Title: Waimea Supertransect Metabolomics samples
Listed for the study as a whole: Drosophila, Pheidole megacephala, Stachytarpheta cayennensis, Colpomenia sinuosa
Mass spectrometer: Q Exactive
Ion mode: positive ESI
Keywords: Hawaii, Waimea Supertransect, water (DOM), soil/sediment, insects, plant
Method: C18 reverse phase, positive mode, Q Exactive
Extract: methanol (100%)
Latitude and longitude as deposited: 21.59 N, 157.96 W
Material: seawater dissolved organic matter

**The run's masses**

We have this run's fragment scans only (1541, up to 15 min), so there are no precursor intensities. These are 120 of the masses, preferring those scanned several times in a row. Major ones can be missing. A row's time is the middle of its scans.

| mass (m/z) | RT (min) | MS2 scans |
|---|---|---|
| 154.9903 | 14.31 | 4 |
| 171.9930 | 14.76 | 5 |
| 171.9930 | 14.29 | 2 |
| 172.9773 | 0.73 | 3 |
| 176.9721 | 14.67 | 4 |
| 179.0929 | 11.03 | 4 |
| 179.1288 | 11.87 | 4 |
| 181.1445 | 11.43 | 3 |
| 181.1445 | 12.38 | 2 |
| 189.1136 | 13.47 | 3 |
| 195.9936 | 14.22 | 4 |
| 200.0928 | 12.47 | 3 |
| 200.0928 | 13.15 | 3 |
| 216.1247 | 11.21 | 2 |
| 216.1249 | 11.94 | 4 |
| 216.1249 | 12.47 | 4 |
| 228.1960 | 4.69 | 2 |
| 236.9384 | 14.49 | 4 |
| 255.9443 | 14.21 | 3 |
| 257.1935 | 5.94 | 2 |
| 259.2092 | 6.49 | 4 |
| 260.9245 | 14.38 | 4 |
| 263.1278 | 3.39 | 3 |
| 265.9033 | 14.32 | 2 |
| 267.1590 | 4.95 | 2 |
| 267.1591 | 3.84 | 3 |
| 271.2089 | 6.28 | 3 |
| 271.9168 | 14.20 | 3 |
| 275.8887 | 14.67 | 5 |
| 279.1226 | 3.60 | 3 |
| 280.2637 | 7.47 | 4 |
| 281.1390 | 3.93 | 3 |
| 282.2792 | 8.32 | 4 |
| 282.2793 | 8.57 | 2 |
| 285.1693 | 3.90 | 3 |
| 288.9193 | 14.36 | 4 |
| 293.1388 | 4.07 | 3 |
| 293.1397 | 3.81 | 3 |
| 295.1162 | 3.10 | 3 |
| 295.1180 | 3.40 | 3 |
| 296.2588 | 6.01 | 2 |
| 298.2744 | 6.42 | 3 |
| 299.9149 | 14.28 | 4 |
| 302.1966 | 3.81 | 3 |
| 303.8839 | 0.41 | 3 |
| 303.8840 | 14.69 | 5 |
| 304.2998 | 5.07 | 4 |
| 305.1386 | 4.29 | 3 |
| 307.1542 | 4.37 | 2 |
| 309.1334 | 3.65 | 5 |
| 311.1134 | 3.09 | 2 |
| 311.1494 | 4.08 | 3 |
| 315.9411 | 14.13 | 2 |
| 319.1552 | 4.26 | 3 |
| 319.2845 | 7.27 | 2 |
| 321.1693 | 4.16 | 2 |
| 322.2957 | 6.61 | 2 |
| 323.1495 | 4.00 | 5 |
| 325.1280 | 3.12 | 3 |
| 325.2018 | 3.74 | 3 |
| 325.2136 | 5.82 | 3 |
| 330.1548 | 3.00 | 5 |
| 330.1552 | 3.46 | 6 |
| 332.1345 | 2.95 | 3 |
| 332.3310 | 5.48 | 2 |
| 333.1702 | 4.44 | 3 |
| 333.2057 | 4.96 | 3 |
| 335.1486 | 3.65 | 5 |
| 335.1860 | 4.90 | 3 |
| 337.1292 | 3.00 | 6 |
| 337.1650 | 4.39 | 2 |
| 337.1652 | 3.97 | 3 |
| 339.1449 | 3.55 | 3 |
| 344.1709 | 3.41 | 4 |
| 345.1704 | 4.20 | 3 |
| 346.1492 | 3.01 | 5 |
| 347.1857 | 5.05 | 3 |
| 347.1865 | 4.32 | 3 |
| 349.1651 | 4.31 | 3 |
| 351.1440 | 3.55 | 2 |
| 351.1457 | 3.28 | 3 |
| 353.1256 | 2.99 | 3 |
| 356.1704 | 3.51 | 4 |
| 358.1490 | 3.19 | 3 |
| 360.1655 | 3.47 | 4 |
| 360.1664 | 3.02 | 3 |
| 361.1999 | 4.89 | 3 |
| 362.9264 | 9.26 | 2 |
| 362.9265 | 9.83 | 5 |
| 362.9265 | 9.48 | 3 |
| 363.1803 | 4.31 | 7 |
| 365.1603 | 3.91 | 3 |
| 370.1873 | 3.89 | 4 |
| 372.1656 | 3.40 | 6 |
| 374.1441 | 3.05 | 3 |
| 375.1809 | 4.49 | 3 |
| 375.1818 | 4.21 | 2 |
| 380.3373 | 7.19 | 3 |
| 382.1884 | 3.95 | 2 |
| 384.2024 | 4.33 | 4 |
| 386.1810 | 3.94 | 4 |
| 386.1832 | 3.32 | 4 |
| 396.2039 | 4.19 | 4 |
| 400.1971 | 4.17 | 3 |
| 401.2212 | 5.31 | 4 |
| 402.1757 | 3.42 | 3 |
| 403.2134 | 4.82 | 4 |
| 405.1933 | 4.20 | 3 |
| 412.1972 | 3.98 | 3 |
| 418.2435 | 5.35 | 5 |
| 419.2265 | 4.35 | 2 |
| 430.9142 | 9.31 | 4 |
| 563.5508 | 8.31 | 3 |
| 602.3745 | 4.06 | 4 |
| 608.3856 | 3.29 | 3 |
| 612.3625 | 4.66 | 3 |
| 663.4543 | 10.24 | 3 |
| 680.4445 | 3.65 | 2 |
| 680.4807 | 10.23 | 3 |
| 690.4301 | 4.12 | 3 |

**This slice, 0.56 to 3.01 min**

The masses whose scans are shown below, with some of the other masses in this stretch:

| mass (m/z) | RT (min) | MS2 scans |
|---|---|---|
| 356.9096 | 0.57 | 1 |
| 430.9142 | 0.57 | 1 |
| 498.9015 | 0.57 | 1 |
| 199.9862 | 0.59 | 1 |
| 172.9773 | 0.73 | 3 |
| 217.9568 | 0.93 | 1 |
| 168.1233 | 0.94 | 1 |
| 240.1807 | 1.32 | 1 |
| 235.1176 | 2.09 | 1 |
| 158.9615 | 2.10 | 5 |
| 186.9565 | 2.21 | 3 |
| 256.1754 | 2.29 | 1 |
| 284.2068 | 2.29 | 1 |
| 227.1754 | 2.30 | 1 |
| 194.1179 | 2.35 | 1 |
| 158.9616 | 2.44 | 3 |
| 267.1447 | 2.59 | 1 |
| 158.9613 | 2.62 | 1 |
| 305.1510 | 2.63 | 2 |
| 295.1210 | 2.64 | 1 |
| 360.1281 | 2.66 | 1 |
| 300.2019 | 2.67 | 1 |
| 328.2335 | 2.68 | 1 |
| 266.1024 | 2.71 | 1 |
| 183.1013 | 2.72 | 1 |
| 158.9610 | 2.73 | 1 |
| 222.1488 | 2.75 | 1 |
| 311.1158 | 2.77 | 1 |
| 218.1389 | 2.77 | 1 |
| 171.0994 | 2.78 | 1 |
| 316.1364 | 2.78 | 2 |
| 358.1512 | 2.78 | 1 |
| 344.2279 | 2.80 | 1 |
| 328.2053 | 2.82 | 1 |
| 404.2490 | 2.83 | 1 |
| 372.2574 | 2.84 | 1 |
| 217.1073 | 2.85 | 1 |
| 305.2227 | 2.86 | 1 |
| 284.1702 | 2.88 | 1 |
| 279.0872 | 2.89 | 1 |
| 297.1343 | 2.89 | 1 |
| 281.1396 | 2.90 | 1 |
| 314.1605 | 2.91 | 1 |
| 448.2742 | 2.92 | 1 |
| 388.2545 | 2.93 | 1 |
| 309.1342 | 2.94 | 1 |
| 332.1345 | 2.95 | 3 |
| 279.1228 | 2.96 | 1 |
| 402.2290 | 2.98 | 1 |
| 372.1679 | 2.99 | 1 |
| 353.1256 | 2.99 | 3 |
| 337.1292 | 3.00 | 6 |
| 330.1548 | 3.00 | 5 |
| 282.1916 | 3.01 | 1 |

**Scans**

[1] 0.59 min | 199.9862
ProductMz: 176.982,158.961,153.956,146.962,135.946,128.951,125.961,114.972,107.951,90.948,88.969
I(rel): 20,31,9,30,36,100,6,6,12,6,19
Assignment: Reads as inorganic or metal-containing ion.

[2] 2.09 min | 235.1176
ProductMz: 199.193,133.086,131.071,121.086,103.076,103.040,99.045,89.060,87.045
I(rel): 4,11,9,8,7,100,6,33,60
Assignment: Ion C10H19O6+, likely [M+H]+ of C10H18O6; structure open.
Structure candidates, most likely first: O=C1COCCOCCOCCOCCO1 as [M+H]+ (in silico) (0.12); O=C(CO)OCCOCCOCCOCCO as [M+H-H2O]+ (0.05); other (0.83)
Peaks: 87.045 C4H7O2+ loss of C6H12O4; 89.060 C4H9O2+ loss of C6H10O4; 99.045 C5H7O2+ loss of C5H12O4; 103.040 C4H7O3+ loss of C6H12O3; 103.076 C5H11O2+ loss of C5H8O4; 121.086 C5H13O3+ loss of C5H6O3; 131.071 C6H11O3+ loss of C4H8O3; 133.086 C6H13O3+ loss of C4H6O3

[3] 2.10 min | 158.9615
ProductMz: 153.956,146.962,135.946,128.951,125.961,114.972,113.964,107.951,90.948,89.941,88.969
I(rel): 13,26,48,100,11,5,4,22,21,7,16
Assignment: Reads as salt cluster ion.

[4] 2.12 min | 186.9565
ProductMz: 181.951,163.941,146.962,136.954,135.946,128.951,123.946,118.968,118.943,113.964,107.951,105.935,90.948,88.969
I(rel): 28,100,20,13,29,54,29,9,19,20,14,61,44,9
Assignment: Reads as inorganic or metal-containing ion.

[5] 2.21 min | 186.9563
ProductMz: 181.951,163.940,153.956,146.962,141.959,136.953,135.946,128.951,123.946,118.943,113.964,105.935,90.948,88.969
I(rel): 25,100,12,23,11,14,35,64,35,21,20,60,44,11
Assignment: Reads as inorganic or metal-containing ion.

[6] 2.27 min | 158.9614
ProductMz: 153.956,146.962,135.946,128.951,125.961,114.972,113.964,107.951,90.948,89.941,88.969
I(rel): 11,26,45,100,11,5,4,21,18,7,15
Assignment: Reads as salt cluster ion.

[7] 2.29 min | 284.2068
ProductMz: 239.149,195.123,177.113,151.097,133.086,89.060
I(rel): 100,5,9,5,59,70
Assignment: Tentatively 3,6,9,12,15-Pentaoxaheptadecan-1-ol, CCOCCOCCOCCOCCOCCO (C12H26O6, [M+NH4]+). Class: Organooxygen compounds.
Structure candidates for C12H26O6 [M+NH4]+, most likely first: 3,6,9,12,15-Pentaoxaheptadecan-1-ol, CCOCCOCCOCCOCCOCCO (0.55); other (0.45)
Peaks: 89.060 C4H9O2+; 133.086 C6H13O3+; 151.097 C6H15O4+ loss of C6H15NO2; 195.123 C8H19O5+ loss of C4H11NO; 239.149 C10H23O6+ loss of C2H7N

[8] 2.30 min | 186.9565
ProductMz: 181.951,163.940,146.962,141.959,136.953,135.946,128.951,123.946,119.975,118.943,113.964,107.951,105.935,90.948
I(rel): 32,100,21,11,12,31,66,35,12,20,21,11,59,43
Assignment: Reads as inorganic or metal-containing ion.

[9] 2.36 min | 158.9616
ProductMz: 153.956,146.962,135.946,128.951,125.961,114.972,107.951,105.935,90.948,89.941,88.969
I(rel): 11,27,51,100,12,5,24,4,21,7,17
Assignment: Reads as salt cluster ion.

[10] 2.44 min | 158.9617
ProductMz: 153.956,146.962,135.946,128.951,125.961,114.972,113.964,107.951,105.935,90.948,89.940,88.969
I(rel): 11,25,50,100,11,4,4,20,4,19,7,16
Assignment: Reads as salt cluster ion.

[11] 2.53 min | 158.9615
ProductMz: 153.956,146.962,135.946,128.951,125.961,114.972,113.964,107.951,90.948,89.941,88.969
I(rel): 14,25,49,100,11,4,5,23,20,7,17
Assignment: Reads as salt cluster ion.

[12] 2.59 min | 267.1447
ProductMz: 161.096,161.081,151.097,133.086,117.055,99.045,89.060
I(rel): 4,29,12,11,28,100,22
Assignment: Ion C11H23O7+, likely [M+H]+ of C11H22O7; structure open.
Peaks: 89.060 C4H9O2+ loss of C7H14O5; 99.045 C5H7O2+; 117.055 C5H9O3+ loss of C6H14O4; 133.086 C6H13O3+ loss of C5H10O4; 151.097 C6H15O4+ loss of C5H8O3; 161.081 C7H13O4+ loss of C4H10O3

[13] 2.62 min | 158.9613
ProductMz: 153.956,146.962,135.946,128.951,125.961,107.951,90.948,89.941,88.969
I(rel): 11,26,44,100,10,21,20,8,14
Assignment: Reads as salt cluster ion.

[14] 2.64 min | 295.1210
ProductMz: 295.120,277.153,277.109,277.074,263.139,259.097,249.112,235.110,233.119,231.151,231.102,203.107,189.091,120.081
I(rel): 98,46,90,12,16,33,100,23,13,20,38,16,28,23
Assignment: By mass alone: 120.081 C8H10N+. Often a marker: 120.081 (phenylalanine immonium); isomers are possible. No confident formula. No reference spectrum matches.

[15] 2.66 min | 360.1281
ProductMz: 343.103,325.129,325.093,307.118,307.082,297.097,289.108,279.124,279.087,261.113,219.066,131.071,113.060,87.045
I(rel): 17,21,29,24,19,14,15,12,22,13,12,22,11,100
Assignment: Ion C15H22NO9+, likely [M+NH4]+ of C15H18O9; structure open.
Peaks: 87.045 C4H7O2+; 113.060 C6H9O2+; 131.071 C6H11O3+; 219.066 C12H11O4+; 279.087 C14H15O6+; 297.097 C14H17O7+ loss of CH5NO2; 307.082 C15H15O7+ loss of 2 H2O + NH3; 325.093 C15H17O8+ loss of H2O + NH3; 343.103 C15H19O9+ loss of NH3

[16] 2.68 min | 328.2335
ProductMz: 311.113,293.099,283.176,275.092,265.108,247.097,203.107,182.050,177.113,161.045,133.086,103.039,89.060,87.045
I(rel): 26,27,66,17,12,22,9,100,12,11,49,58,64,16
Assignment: Ion C14H34NO7+, likely [M+NH4]+ of C14H30O7; structure open. Class: Organooxygen compounds. This scan alone may not settle the call.
Peaks: 87.045 C4H7O2+; 89.060 C4H9O2+; 103.039 C4H7O3+; 133.086 C6H13O3+; 161.045 C6H9O5+; 177.113 C8H17O4+; 283.176 C12H27O7+ loss of C2H7N

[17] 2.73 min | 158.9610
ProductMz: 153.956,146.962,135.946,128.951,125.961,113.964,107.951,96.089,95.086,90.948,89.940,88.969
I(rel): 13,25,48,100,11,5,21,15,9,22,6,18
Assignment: Reads as inorganic or metal-containing ion.

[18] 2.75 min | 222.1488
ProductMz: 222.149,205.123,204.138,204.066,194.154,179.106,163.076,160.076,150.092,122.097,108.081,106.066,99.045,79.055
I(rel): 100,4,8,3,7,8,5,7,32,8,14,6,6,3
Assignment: The ion is C13H20NO2+.
Peaks: 79.055 C6H7+ loss of C7H13NO2; 99.045 C5H7O2+ loss of C8H13N; 106.066 C7H8N+ loss of C6H12O2; 108.081 C7H10N+ loss of C6H10O2; 122.097 C8H12N+ loss of C5H8O2; 150.092 C9H12NO+ loss of C4H8O; 160.076 C10H10NO+; 163.076 C10H11O2+ loss of C3H9N; 194.154 C12H20NO+ loss of CO; 204.138 C13H18NO+ loss of H2O; 205.123 C13H17O2+ loss of NH3; 222.149 C13H20NO2+ precursor

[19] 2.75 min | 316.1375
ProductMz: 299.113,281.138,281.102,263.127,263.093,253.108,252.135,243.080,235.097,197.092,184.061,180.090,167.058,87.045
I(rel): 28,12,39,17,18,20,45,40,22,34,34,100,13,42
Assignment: Ion formula probably C14H22NO7+. This scan alone may not settle the call.

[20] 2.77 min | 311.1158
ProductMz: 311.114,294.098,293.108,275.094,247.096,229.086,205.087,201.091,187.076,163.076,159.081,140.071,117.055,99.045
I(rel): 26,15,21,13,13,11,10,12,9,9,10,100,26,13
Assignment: Probably not a sample metabolite as such: calcium adduct ion, CaC11H26NO4Cl+.

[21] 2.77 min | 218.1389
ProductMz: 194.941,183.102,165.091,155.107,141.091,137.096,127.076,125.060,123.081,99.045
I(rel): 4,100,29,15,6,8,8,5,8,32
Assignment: Ion C10H20NO4+, likely [M+NH4]+ of C10H16O4; structure open.
Structure candidates for C10H16O4 [M+NH4]+, most likely first: 6,9-dioxo-decanoic acid, CC(=O)CCC(=O)CCCCC(=O)O (0.18); other (0.82)
Peaks: 99.045 C5H7O2+ loss of C5H13NO2; 123.081 C8H11O+; 125.060 C7H9O2+; 127.076 C7H11O2+ loss of C3H9NO2; 137.096 C9H13O+; 141.091 C8H13O2+ loss of C2H7NO2; 155.107 C9H15O2+ loss of CH5NO2; 165.091 C10H13O2+ loss of 2 H2O + NH3; 183.102 C10H15O3+ loss of H2O + NH3

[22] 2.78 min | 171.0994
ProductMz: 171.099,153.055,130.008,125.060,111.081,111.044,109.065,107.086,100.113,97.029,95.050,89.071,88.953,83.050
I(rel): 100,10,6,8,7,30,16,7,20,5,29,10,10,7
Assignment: By mass alone: 95.050 C6H7O+. No confident formula. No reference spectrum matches.

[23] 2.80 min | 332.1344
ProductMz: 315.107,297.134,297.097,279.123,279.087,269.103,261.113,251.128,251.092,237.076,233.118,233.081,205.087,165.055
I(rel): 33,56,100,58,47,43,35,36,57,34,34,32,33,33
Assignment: Ion C14H22NO8+, likely [M+NH4]+ of C14H18O8; structure open.
Peaks: 165.055 C9H9O3+ loss of C5H13NO5; 205.087 C12H13O3+; 233.081 C13H13O4+; 237.076 C12H13O5+; 251.092 C13H15O5+; 269.103 C13H17O6+ loss of CH5NO2; 279.087 C14H15O6+ loss of 2 H2O + NH3; 297.097 C14H17O7+ loss of H2O + NH3

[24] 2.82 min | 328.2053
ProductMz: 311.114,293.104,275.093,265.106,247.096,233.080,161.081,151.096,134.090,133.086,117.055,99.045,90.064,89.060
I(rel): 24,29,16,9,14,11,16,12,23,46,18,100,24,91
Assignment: [M+H]+ of C14H30O8, probably heptaethylene glycol, OCCOCCOCCOCCOCCOCCOCCO. Class: Organooxygen compounds. What was isolated is the M+1 isotope of that ion.

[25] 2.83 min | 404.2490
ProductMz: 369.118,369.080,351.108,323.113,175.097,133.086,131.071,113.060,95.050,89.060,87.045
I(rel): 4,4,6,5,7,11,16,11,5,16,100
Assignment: By mass alone: 89.060 C4H9O2+, 87.045 C4H7O2+. Often a marker: 89.060 (polyethylene glycol unit); isomers are possible. No confident formula. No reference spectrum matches.

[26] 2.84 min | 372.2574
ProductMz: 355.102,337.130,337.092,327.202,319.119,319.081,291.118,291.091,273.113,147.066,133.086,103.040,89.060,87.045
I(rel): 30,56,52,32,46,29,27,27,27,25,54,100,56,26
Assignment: Ion C16H38NO8+, likely [M+NH4]+ of C16H34O8; structure open. Some main peaks are unassigned, so the spectrum may be mixed.

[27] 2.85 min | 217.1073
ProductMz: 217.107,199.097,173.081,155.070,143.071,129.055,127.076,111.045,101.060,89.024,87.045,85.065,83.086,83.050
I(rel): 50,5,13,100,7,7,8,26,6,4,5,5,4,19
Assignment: Ion C10H17O5+, likely [M+H]+ of C10H16O5; structure open.
Peaks: 83.050 C5H7O+ loss of C5H10O4; 83.086 C6H11+ loss of C4H6O5; 85.065 C5H9O+ loss of C5H8O4; 87.045 C4H7O2+ loss of C6H10O3; 89.024 C3H5O3+ loss of C7H12O2; 101.060 C5H9O2+ loss of C5H8O3; 111.045 C6H7O2+ loss of C4H10O3; 127.076 C7H11O2+ loss of C3H6O3; 129.055 C6H9O3+ loss of C4H8O2; 143.071 C7H11O3+ loss of C3H6O2; 155.070 C8H11O3+ loss of C2H6O2; 173.081 C8H13O4+ loss of C2H4O; 199.097 C10H15O4+ loss of H2O; 217.107 C10H17O5+ precursor

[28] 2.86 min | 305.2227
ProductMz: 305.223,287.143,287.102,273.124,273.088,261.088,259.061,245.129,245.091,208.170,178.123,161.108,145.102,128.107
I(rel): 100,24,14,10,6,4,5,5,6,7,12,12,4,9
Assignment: By mass alone: 161.108 C10H13N2+, 145.102 C11H13+. No confident formula. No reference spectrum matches.

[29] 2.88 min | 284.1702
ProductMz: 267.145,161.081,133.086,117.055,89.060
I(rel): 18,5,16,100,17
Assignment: Tentatively COC(=O)COCCOCCOCCOCCO (C11H22O7, [M+NH4]+).
Structure candidates for C11H22O7 [M+NH4]+, most likely first: COC(=O)COCCOCCOCCOCCO (0.69); other (0.31)
Peaks: 89.060 C4H9O2+ loss of C7H17NO5; 117.055 C5H9O3+; 133.086 C6H13O3+ loss of C5H13NO4; 267.145 C11H23O7+ loss of NH3

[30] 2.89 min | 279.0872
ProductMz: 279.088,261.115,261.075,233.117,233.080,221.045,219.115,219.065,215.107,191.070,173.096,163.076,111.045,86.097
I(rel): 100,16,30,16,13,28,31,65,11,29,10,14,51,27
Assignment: Comes out with scan 23, and together they fit one molecule, C14H18O8, as [M+NH4]+ there and [M+H-2H2O]+ here. From this scan alone: By mass alone: 86.097 C5H12N+. Often a marker: 86.097 (leucine or isoleucine immonium); isomers are possible. No confident formula. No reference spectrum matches.

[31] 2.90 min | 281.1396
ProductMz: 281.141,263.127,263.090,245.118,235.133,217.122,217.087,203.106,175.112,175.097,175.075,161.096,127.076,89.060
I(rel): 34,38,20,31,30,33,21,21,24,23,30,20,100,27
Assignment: Ion C15H21O5+, likely [M+H]+ of C15H20O5; structure open.
Peaks: 89.060 C4H9O2+ loss of C11H12O3; 127.076 C7H11O2+ loss of C8H10O3; 161.096 C11H13O+ loss of C4H8O4; 175.075 C11H11O2+ loss of C4H10O3; 175.097 C8H15O4+ loss of C7H6O; 175.112 C12H15O+ loss of C3H6O4; 217.087 C13H13O3+; 217.122 C14H17O2+ loss of CH2O2 + H2O; 245.118 C15H17O3+ loss of 2 H2O; 281.141 C15H21O5+ precursor

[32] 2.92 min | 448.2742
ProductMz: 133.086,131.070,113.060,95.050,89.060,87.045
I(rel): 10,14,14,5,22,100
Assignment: Ion formula probably C18H42NO11+.
Peaks: 87.045 C4H7O2+; 89.060 C4H9O2+; 95.050 C6H7O+; 113.060 C6H9O2+; 131.070 C6H11O3+; 133.086 C6H13O3+

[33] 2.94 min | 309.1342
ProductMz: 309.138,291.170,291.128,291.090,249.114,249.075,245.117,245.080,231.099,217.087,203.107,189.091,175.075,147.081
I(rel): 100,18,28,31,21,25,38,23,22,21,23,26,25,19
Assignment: Probably not a sample metabolite as such: calcium adduct ion, CaC13H26O4Na+.

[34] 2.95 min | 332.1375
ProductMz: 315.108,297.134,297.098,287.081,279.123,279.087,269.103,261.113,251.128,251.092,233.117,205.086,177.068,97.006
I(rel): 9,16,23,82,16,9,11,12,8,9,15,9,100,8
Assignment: Probably not a sample metabolite as such: calcium adduct ion, CaC13H26NO6+.

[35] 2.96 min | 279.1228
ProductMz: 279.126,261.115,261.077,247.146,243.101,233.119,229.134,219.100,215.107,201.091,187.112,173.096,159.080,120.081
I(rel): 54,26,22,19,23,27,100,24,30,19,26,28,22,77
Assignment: Precursor loses CH2O2 to 233.119, CH2O2 + H2O to 215.107. By mass alone: 120.081 C8H10N+. Often a marker: 120.081 (phenylalanine immonium); isomers are possible. No confident formula. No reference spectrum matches.

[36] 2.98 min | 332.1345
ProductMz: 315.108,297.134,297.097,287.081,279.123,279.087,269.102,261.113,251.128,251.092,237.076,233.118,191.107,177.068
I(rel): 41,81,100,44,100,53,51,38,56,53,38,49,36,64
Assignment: Ion C14H22NO8+, likely [M+NH4]+ of C14H18O8; structure open. This scan alone may not settle the call.
Peaks: 191.107 C12H15O2+ loss of C2H7NO6; 237.076 C12H13O5+; 251.092 C13H15O5+; 269.102 C13H17O6+ loss of CH5NO2; 279.087 C14H15O6+ loss of 2 H2O + NH3; 297.097 C14H17O7+ loss of H2O + NH3; 315.108 C14H19O8+ loss of NH3

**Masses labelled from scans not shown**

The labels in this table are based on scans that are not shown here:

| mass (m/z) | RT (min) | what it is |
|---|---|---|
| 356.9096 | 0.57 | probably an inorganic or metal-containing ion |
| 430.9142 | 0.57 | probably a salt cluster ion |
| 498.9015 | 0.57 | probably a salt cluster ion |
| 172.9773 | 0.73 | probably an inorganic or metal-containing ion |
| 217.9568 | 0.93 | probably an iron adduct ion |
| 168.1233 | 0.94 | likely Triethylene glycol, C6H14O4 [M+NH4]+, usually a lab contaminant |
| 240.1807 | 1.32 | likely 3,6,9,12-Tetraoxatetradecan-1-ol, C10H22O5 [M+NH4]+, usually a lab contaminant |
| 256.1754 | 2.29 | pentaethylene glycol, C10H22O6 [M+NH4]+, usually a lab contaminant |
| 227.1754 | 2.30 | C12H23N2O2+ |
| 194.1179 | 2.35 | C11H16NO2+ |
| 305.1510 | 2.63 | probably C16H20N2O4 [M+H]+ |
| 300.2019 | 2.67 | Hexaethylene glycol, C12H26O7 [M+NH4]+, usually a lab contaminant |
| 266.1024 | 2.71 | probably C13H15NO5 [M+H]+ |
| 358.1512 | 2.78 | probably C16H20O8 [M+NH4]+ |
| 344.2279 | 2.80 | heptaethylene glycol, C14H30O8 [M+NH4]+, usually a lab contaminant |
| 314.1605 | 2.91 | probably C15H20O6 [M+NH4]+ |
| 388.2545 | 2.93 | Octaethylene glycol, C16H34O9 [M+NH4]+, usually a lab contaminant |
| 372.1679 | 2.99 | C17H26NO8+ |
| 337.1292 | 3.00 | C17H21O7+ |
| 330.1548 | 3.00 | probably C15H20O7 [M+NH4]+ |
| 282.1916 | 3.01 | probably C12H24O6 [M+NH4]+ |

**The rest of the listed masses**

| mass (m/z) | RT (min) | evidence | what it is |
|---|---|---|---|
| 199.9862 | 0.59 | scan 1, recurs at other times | probably an inorganic or metal-containing ion (perhaps background, or a peak's tail) |
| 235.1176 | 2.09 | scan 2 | probably C10H18O6 [M+H]+ |
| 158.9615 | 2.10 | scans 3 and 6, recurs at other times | probably a salt cluster ion (perhaps background, or a peak's tail) |
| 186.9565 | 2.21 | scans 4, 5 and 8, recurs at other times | probably an inorganic or metal-containing ion (perhaps background, or a peak's tail) |
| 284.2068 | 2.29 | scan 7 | tentatively 3,6,9,12,15-Pentaoxaheptadecan-1-ol, C12H26O6 [M+NH4]+, usually a lab contaminant |
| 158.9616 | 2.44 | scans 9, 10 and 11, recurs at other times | probably a salt cluster ion (perhaps background, or a peak's tail) |
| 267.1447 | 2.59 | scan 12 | probably C11H22O7 [M+H]+ |
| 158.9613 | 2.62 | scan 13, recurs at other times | probably a salt cluster ion (perhaps background, or a peak's tail) |
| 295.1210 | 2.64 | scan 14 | no label |
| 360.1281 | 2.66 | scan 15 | probably C15H18O9 [M+NH4]+ |
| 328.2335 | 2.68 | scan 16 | probably C14H30O7 [M+NH4]+ |
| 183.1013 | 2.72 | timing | probably [M+H-H2O]+ of the molecule that gives 218.1389 (C10H16O4) |
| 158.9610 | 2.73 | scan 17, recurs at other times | probably an inorganic or metal-containing ion (perhaps background, or a peak's tail) |
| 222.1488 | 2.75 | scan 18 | C13H20NO2+ |
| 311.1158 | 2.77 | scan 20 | probably a calcium adduct ion |
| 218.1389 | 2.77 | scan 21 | probably C10H16O4 [M+NH4]+ |
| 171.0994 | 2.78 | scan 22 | no label |
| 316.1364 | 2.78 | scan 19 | tentatively C14H22NO7+ |
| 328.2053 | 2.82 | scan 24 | perhaps an isotope peak of C14H31O8+ |
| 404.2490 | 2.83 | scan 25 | no label |
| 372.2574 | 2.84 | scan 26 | probably C16H34O8 [M+NH4]+ (the spectrum may be mixed), in a PEG-type series, so probably a contaminant |
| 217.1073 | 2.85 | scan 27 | probably C10H16O5 [M+H]+ |
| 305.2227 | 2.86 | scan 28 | no label |
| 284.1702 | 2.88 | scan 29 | tentatively COC(=O)COCCOCCOCCOCCO, C11H22O7 [M+NH4]+, usually a lab contaminant |
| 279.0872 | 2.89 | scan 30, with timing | probably [M+H-2H2O]+ of the molecule that gives 332.1345 (C14H18O8) |
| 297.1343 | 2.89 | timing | probably [M+H]+ of the molecule that gives 314.1605 (C15H20O6) |
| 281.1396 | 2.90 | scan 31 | probably C15H20O5 [M+H]+ |
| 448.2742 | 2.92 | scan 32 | tentatively C18H42NO11+ |
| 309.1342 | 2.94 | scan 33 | probably a calcium adduct ion |
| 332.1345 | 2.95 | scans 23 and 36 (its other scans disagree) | probably C14H18O8 [M+NH4]+ |
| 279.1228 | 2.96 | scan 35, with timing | probably [M+H-H2O]+ of the molecule that gives 314.1605 (C15H20O6) |
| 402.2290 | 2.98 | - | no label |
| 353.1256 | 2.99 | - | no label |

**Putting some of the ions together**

- At 2.77 min, 2 masses probably come from one molecule, C10H16O4: 218.1389 [M+NH4]+ and 183.1013 [M+H-H2O]+.
- At 2.91 min, 3 masses probably come from one molecule, C15H20O6: 314.1605 [M+NH4]+, 297.1343 [M+H]+ and 279.1228 [M+H-H2O]+.
- At 2.95 min, 2 masses probably come from one molecule, C14H18O8: 332.1345 [M+NH4]+ and 279.0872 [M+H-2H2O]+.